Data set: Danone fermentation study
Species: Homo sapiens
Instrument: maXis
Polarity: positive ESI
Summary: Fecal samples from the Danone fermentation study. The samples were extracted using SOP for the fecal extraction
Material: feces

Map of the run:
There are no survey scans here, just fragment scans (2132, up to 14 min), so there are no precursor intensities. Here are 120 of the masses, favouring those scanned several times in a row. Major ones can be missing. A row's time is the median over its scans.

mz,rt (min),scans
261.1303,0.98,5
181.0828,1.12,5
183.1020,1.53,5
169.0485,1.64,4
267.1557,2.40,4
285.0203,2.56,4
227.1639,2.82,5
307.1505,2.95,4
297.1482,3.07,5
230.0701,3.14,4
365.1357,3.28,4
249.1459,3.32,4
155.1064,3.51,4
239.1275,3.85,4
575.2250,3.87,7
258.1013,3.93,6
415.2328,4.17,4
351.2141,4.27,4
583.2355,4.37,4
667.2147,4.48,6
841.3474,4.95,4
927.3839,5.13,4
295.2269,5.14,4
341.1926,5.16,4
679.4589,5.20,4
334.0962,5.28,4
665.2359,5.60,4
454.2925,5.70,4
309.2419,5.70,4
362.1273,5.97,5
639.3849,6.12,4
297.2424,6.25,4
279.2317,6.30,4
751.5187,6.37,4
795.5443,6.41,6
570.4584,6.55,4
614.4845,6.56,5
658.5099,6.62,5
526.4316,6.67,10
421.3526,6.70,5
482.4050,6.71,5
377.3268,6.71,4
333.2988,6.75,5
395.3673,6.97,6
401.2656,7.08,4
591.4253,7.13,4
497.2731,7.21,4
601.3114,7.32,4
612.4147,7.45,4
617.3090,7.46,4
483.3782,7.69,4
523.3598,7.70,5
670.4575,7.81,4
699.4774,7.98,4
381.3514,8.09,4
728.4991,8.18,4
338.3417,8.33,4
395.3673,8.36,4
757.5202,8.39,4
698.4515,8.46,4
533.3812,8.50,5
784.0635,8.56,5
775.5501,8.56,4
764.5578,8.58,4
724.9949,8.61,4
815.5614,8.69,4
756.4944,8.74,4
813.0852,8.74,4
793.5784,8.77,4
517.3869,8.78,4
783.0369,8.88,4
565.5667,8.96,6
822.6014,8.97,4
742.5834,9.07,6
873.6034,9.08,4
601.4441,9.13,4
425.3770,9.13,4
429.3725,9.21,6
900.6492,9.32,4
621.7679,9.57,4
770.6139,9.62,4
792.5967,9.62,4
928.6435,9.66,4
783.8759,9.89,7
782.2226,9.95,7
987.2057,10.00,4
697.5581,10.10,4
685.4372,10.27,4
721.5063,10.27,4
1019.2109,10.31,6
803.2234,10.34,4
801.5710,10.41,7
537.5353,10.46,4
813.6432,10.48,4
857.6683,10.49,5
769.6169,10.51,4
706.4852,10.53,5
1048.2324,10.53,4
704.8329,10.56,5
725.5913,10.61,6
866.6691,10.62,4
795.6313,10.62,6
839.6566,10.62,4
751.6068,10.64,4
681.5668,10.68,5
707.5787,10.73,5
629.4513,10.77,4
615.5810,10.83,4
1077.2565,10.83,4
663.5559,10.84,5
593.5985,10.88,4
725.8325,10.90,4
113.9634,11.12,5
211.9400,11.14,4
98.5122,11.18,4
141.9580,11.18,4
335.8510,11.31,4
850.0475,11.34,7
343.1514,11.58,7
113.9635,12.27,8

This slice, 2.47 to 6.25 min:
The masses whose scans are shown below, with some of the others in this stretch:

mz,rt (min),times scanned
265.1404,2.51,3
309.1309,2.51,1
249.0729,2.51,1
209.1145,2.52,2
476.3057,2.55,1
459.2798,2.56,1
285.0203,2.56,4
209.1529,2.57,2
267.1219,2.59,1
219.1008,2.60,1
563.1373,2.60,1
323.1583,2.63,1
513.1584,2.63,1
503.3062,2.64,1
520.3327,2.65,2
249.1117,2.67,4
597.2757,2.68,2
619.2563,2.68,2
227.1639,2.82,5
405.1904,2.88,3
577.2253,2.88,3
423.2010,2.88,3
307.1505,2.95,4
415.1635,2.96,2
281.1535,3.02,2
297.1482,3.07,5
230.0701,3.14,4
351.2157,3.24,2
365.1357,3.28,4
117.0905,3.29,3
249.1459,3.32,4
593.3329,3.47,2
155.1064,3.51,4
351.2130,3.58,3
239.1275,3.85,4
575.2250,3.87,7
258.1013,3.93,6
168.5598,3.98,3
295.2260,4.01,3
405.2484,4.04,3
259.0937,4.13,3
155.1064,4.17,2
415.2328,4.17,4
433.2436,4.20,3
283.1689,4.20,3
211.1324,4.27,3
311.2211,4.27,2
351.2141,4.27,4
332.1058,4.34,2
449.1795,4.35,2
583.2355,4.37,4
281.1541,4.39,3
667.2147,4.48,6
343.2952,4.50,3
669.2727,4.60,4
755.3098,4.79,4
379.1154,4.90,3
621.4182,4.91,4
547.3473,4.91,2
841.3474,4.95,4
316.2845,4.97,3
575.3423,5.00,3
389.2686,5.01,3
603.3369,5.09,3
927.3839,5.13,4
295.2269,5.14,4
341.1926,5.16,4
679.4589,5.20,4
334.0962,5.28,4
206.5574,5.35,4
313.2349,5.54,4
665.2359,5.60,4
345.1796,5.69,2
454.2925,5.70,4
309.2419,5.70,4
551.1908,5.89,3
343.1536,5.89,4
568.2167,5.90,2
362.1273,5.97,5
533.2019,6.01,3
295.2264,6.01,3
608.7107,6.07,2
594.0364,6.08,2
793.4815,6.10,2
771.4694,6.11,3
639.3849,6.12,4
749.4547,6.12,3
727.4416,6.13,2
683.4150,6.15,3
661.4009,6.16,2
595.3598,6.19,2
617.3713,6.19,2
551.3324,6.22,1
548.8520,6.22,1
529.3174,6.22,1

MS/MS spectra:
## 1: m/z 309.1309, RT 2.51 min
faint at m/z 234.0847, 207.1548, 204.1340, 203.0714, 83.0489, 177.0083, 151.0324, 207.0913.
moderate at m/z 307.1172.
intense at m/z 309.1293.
Best ion formula, uncertain: C14H22NaO6+. This scan alone may not settle the call.

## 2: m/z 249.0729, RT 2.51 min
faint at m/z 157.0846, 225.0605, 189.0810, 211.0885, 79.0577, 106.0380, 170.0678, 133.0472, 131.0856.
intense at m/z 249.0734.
Best ion formula, uncertain: C11H14NaO5+. This scan alone may not settle the call.

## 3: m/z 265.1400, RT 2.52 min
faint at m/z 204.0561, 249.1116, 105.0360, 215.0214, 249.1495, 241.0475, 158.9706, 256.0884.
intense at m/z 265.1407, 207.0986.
Best ion formula, uncertain: C13H22NaO4+. This scan alone may not settle the call.
Peak assignments:
  207.0986: C10H16NaO3+ (C3H6O lost)
  265.1407: precursor

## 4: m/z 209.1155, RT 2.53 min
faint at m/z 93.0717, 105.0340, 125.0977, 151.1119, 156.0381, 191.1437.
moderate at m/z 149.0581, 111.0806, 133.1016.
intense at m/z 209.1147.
By mass alone: 151.1119 C10H15O+, 111.0806 C7H11O+.

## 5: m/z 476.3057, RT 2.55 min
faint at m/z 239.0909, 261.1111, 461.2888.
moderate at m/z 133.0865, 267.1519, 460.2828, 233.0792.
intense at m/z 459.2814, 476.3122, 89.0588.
By mass alone: 133.0865 C6H13O3+, 89.0588 C4H9O2+. Commonly read as 133.0865 (polyethylene glycol unit), 89.0588 (polyethylene glycol unit), though other structures fit.

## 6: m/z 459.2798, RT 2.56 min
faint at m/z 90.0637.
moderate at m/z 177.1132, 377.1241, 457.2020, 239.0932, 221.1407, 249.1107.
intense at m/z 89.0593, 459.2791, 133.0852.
[M+H]+ of C20H42O11, probably decaethylene glycol, OCCOCCOCCOCCOCCOCCOCCOCCOCCOCCO.

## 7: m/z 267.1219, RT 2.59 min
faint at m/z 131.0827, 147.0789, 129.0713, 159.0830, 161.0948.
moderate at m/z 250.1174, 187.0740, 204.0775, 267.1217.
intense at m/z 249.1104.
Best ion formula, uncertain: C14H19O5+.
Peak assignments:
  187.0740: C12H11O2+
  204.0775: C12H12O3+•
  249.1104: C14H17O4+ (H2O lost)
  267.1217: precursor

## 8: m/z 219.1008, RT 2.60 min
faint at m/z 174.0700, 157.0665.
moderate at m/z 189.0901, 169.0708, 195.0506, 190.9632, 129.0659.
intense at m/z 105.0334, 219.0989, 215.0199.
Mass differences fit CH2O to 189.0901.

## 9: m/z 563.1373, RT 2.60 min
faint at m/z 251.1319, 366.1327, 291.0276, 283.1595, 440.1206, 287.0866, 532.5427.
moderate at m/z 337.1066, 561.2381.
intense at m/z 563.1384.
Best ion formula, uncertain: C24H28NaO14+. This scan alone may not settle the call.

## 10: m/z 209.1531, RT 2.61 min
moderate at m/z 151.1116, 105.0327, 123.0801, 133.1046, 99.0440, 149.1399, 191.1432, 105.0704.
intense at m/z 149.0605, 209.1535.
Composition C13H21O2+; not identified further.

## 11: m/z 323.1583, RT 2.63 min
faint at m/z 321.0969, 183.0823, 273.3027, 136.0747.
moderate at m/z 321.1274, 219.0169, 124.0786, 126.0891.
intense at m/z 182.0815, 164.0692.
Best ion formula, uncertain: C16H23N2O5+. This scan alone may not settle the call.

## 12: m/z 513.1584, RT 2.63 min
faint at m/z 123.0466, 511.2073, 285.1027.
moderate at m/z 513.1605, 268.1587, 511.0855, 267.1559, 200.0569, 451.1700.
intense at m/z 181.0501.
Best ion formula, uncertain: C23H29O13+. This scan alone may not settle the call.

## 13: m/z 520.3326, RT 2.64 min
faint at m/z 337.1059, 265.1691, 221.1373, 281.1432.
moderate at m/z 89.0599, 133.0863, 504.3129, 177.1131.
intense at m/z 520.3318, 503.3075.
[M+NH4]+ of C22H46O12, probably undecaethylene glycol, OCCOCCOCCOCCOCCOCCOCCOCCOCCOCCOCCO. This scan alone may not settle the call.
Peak assignments:
  89.0599: C4H9O2+ from *CCOCCO
  133.0863: C6H13O3+ from *CCOCCOCCO
  221.1373: C10H21O5+ from *CCOCCOCCOCCOCCO
  503.3075: C22H47O12+ (NH3 lost)
  520.3318: precursor
Ranked candidates for C22H46O12 [M+NH4]+:
  78% undecaethylene glycol, OCCOCCOCCOCCOCCOCCOCCOCCOCCOCCOCCO
  22% not listed

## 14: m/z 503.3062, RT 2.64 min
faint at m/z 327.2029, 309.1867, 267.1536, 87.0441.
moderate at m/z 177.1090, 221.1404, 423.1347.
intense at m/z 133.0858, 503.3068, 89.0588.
Comes out with scan 13, and the two masses fit one molecule, C22H46O12, as [M+NH4]+ there and [M+H]+ here. [M+H]+ of C22H46O12, probably undecaethylene glycol, OCCOCCOCCOCCOCCOCCOCCOCCOCCOCCOCCO. Likely class: Organooxygen compounds.
Peak assignments:
  87.0441: C4H7O2+
  89.0588: C4H9O2+ from *CCOCCO
  133.0858: C6H13O3+ from *CCOCCOCCO
  503.3068: precursor
Ranked candidates for C22H46O12 [M+H]+:
  83% undecaethylene glycol, OCCOCCOCCOCCOCCOCCOCCOCCOCCOCCOCCO
  17% not listed

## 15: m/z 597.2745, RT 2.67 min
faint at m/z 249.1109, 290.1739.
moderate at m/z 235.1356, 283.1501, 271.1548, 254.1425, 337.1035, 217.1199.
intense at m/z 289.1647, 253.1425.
Best ion formula, uncertain: C26H45O15+. This scan alone may not settle the call.

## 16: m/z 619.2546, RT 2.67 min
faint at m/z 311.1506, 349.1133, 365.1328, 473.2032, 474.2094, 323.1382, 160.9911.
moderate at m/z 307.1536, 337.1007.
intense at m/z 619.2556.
Best ion formula, uncertain: C26H44NaO15+. This ion alone may not settle the call.

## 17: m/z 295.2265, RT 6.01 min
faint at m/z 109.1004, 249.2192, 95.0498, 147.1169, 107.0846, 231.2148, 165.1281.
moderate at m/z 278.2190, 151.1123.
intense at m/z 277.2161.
Likely the lipid FA 18:3;O (C18H30O3, [M+H]+).
Peak assignments:
  95.0498: C6H7O+
  107.0846: C8H11+
  109.1004: C8H13+
  147.1169: C11H15+
  151.1123: C10H15O+
  165.1281: C11H17O+
  277.2161: C18H29O2+ (H2O lost)

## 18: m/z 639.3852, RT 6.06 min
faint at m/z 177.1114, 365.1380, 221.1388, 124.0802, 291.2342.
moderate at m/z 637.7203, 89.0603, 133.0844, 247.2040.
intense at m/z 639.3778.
By mass alone: 89.0603 C4H9O2+. Commonly read as 89.0603 (polyethylene glycol unit), though other structures fit.

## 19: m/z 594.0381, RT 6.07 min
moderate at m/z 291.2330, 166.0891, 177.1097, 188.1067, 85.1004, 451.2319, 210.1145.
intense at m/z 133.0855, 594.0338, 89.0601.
By mass alone: 89.0601 C4H9O2+, 85.1004 C6H13+. Commonly read as 89.0601 (polyethylene glycol unit), though other structures fit.

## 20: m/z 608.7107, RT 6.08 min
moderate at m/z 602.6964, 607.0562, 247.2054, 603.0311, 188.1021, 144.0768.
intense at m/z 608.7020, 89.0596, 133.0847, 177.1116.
By mass alone: 89.0596 C4H9O2+. Commonly read as 89.0596 (polyethylene glycol unit), though other structures fit.

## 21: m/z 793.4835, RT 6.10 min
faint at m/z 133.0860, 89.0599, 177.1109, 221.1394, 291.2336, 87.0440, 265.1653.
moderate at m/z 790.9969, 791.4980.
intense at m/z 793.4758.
By mass alone: 133.0860 C6H13O3+, 89.0599 C4H9O2+, 87.0440 C4H7O2+. Commonly read as 133.0860 (polyethylene glycol unit), 89.0599 (polyethylene glycol unit), though other structures fit.

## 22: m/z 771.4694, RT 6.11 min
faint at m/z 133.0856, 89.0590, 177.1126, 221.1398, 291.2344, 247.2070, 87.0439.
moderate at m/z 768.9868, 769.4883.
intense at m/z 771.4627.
By mass alone: 89.0590 C4H9O2+, 87.0439 C4H7O2+. Commonly read as 89.0590 (polyethylene glycol unit), though other structures fit.

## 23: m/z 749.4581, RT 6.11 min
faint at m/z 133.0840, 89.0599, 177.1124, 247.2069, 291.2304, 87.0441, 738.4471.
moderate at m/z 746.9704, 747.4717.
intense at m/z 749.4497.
By mass alone: 89.0599 C4H9O2+, 87.0441 C4H7O2+. Commonly read as 89.0599 (polyethylene glycol unit), though other structures fit.

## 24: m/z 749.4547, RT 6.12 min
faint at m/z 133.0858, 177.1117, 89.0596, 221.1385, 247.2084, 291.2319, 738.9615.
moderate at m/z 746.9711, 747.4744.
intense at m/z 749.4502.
By mass alone: 89.0596 C4H9O2+.

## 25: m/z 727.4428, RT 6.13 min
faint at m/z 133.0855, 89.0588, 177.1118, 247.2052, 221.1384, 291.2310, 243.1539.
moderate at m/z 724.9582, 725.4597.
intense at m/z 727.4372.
By mass alone: 89.0588 C4H9O2+. Commonly read as 89.0588 (polyethylene glycol unit), though other structures fit.

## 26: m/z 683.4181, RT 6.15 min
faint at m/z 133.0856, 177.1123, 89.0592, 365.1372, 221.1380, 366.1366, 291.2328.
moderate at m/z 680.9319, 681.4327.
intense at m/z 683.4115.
By mass alone: 89.0592 C4H9O2+. Commonly read as 89.0592 (polyethylene glycol unit), though other structures fit.

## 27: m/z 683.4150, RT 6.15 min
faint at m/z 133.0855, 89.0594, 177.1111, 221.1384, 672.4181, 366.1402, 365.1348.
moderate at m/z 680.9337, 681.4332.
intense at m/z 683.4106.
By mass alone: 89.0594 C4H9O2+. Commonly read as 89.0594 (polyethylene glycol unit), though other structures fit.

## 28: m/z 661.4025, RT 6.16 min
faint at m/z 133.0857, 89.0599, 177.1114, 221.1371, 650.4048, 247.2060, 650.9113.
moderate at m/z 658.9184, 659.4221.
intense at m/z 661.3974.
Best ion formula, uncertain: C30H61O15+.

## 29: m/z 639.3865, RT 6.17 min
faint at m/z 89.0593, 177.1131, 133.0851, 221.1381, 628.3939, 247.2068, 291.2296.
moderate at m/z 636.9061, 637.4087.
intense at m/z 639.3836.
By mass alone: 89.0593 C4H9O2+. Commonly read as 89.0593 (polyethylene glycol unit), though other structures fit.

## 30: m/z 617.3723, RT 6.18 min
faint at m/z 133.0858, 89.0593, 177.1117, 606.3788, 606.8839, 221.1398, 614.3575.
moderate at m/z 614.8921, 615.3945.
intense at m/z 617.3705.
By mass alone: 89.0593 C4H9O2+. Commonly read as 89.0593 (polyethylene glycol unit), though other structures fit.

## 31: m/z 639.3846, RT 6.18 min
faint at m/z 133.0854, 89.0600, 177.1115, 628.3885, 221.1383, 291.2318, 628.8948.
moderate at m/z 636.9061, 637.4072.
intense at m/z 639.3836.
By mass alone: 89.0600 C4H9O2+. Commonly read as 89.0600 (polyethylene glycol unit), though other structures fit.

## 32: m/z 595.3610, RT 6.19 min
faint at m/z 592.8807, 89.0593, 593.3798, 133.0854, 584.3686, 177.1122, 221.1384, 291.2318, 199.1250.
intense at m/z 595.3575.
By mass alone: 89.0593 C4H9O2+. Commonly read as 89.0593 (polyethylene glycol unit), though other structures fit.

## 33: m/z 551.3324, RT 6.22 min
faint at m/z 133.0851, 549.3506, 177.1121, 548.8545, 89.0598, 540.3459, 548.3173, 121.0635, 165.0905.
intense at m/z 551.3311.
By mass alone: 89.0598 C4H9O2+. Commonly read as 89.0598 (polyethylene glycol unit), though other structures fit.

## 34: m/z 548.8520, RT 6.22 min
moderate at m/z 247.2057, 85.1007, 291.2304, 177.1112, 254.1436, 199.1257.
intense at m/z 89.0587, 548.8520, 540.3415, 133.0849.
By mass alone: 89.0587 C4H9O2+, 85.1007 C6H13+. Commonly read as 89.0587 (polyethylene glycol unit), though other structures fit.

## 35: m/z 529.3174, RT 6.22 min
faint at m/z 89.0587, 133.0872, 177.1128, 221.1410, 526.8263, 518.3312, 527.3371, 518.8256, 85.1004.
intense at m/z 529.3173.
Best ion formula, uncertain: C31H45O7+. This scan alone may not settle the call.

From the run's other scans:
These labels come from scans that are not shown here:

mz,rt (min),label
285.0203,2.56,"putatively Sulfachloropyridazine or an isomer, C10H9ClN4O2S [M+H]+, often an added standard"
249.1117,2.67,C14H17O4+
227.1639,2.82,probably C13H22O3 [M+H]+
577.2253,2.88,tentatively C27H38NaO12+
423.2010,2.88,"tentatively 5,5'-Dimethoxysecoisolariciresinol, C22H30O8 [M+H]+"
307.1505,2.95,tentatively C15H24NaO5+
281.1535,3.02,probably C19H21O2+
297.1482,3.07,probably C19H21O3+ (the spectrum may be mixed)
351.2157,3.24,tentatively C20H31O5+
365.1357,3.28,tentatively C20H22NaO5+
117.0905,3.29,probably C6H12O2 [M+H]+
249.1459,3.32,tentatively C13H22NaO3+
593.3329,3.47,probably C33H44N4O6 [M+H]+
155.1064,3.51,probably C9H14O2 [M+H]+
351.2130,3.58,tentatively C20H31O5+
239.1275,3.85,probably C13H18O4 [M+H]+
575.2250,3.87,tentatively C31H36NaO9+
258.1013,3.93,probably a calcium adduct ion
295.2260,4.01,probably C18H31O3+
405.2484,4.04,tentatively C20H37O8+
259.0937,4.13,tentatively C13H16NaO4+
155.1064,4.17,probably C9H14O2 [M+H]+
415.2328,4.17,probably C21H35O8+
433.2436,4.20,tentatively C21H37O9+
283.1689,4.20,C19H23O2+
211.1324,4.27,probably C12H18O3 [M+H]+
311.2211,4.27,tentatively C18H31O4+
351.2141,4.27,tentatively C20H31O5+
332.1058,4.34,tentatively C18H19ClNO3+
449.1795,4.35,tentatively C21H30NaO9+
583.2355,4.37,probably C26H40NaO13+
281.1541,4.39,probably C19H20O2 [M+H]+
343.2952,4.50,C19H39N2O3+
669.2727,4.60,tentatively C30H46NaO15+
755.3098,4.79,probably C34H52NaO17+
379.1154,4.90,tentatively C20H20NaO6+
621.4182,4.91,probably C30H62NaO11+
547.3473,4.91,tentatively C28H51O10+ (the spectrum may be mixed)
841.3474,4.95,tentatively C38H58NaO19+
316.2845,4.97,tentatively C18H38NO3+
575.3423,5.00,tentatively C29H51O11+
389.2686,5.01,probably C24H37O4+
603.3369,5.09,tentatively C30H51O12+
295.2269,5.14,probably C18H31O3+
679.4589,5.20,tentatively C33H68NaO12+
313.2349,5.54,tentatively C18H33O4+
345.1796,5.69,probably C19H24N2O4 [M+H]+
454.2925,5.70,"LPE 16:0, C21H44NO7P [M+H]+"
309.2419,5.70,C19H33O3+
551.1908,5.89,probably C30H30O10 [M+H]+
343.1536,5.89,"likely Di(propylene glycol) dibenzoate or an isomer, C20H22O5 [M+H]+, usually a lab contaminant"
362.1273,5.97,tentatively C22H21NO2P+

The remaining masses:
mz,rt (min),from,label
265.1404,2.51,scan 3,tentatively C13H22NaO4+
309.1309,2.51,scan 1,tentatively C14H22NaO6+
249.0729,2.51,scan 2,tentatively C11H14NaO5+
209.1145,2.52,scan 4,unassigned
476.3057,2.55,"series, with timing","probably [M+NH4]+ of the molecule that gives 459.2798 (likely decaethylene glycol), usually a lab contaminant"
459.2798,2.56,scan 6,"likely decaethylene glycol, C20H42O11 [M+H]+, usually a lab contaminant"
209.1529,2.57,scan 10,probably C13H21O2+
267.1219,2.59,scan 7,tentatively C14H19O5+
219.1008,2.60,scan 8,unassigned
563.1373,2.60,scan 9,tentatively C24H28NaO14+
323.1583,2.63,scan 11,tentatively C16H23N2O5+
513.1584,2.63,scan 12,tentatively C23H29O13+
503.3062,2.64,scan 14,"likely undecaethylene glycol, C22H46O12 [M+H]+, usually a lab contaminant"
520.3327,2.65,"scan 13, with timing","probably [M+NH4]+ of the molecule that gives 503.3062 (likely undecaethylene glycol), usually a lab contaminant"
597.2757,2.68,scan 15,tentatively C26H45O15+
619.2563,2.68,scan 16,tentatively C26H44NaO15+
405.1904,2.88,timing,"probably [M+H-H2O]+ of the molecule that gives 423.2010 (tentatively 5,5'-Dimethoxysecoisolariciresinol)"
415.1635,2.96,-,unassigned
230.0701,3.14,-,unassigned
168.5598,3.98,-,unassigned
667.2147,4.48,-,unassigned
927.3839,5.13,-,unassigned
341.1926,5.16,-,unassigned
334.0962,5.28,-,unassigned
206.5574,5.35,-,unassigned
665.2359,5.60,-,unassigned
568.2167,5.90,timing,probably [M+NH4]+ of the molecule that gives 551.1908 (C30H30O10)
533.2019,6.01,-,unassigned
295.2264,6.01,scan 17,"likely FA 18:3;O, C18H30O3 [M+H]+"
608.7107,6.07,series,"likely a PEG-type polymer or detergent, one of a series 44.026 Da apart in neutral mass"
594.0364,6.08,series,"likely a PEG-type polymer or detergent, one of a series 44.026 Da apart in neutral mass"
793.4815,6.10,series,"likely a PEG-type polymer or detergent, one of a series 44.026 Da apart in neutral mass"
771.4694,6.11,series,"likely a PEG-type polymer or detergent, one of a series 44.026 Da apart in neutral mass"
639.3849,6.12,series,"likely a PEG-type polymer or detergent, one of a series 44.026 Da apart in neutral mass"
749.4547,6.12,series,"likely a PEG-type polymer or detergent, one of a series 44.026 Da apart in neutral mass"
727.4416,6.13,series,"likely a PEG-type polymer or detergent, one of a series 44.026 Da apart in neutral mass"
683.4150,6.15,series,"likely a PEG-type polymer or detergent, one of a series 44.026 Da apart in neutral mass"
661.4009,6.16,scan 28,"tentatively C30H61O15+, in a PEG-type series, so probably a contaminant"
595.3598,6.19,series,"likely a PEG-type polymer or detergent, one of a series 44.026 Da apart in neutral mass"
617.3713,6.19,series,"likely a PEG-type polymer or detergent, one of a series 44.026 Da apart in neutral mass"
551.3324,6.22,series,"likely a PEG-type polymer or detergent, one of a series 44.026 Da apart in neutral mass"
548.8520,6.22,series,"likely a PEG-type polymer or detergent, one of a series 44.026 Da apart in neutral mass"
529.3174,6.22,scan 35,"tentatively C31H45O7+, in a PEG-type series, so probably a contaminant"

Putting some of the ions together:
- At 2.56 min, 2 masses probably come from one molecule, likely decaethylene glycol (C20H42O11), usually a lab contaminant: 459.2798 [M+H]+ and 476.3057 [M+NH4]+.
- At 2.64 min, 2 masses probably come from one molecule, likely undecaethylene glycol (C22H46O12), usually a lab contaminant: 503.3062 [M+H]+ and 520.3327 [M+NH4]+.
- At 2.88 min, 2 masses probably come from one molecule, tentatively 5,5'-Dimethoxysecoisolariciresinol (C22H30O8): 423.2010 [M+H]+ and 405.1904 [M+H-H2O]+.
- At 5.89 min, 2 masses probably come from one molecule, C30H30O10: 551.1908 [M+H]+ and 568.2167 [M+NH4]+.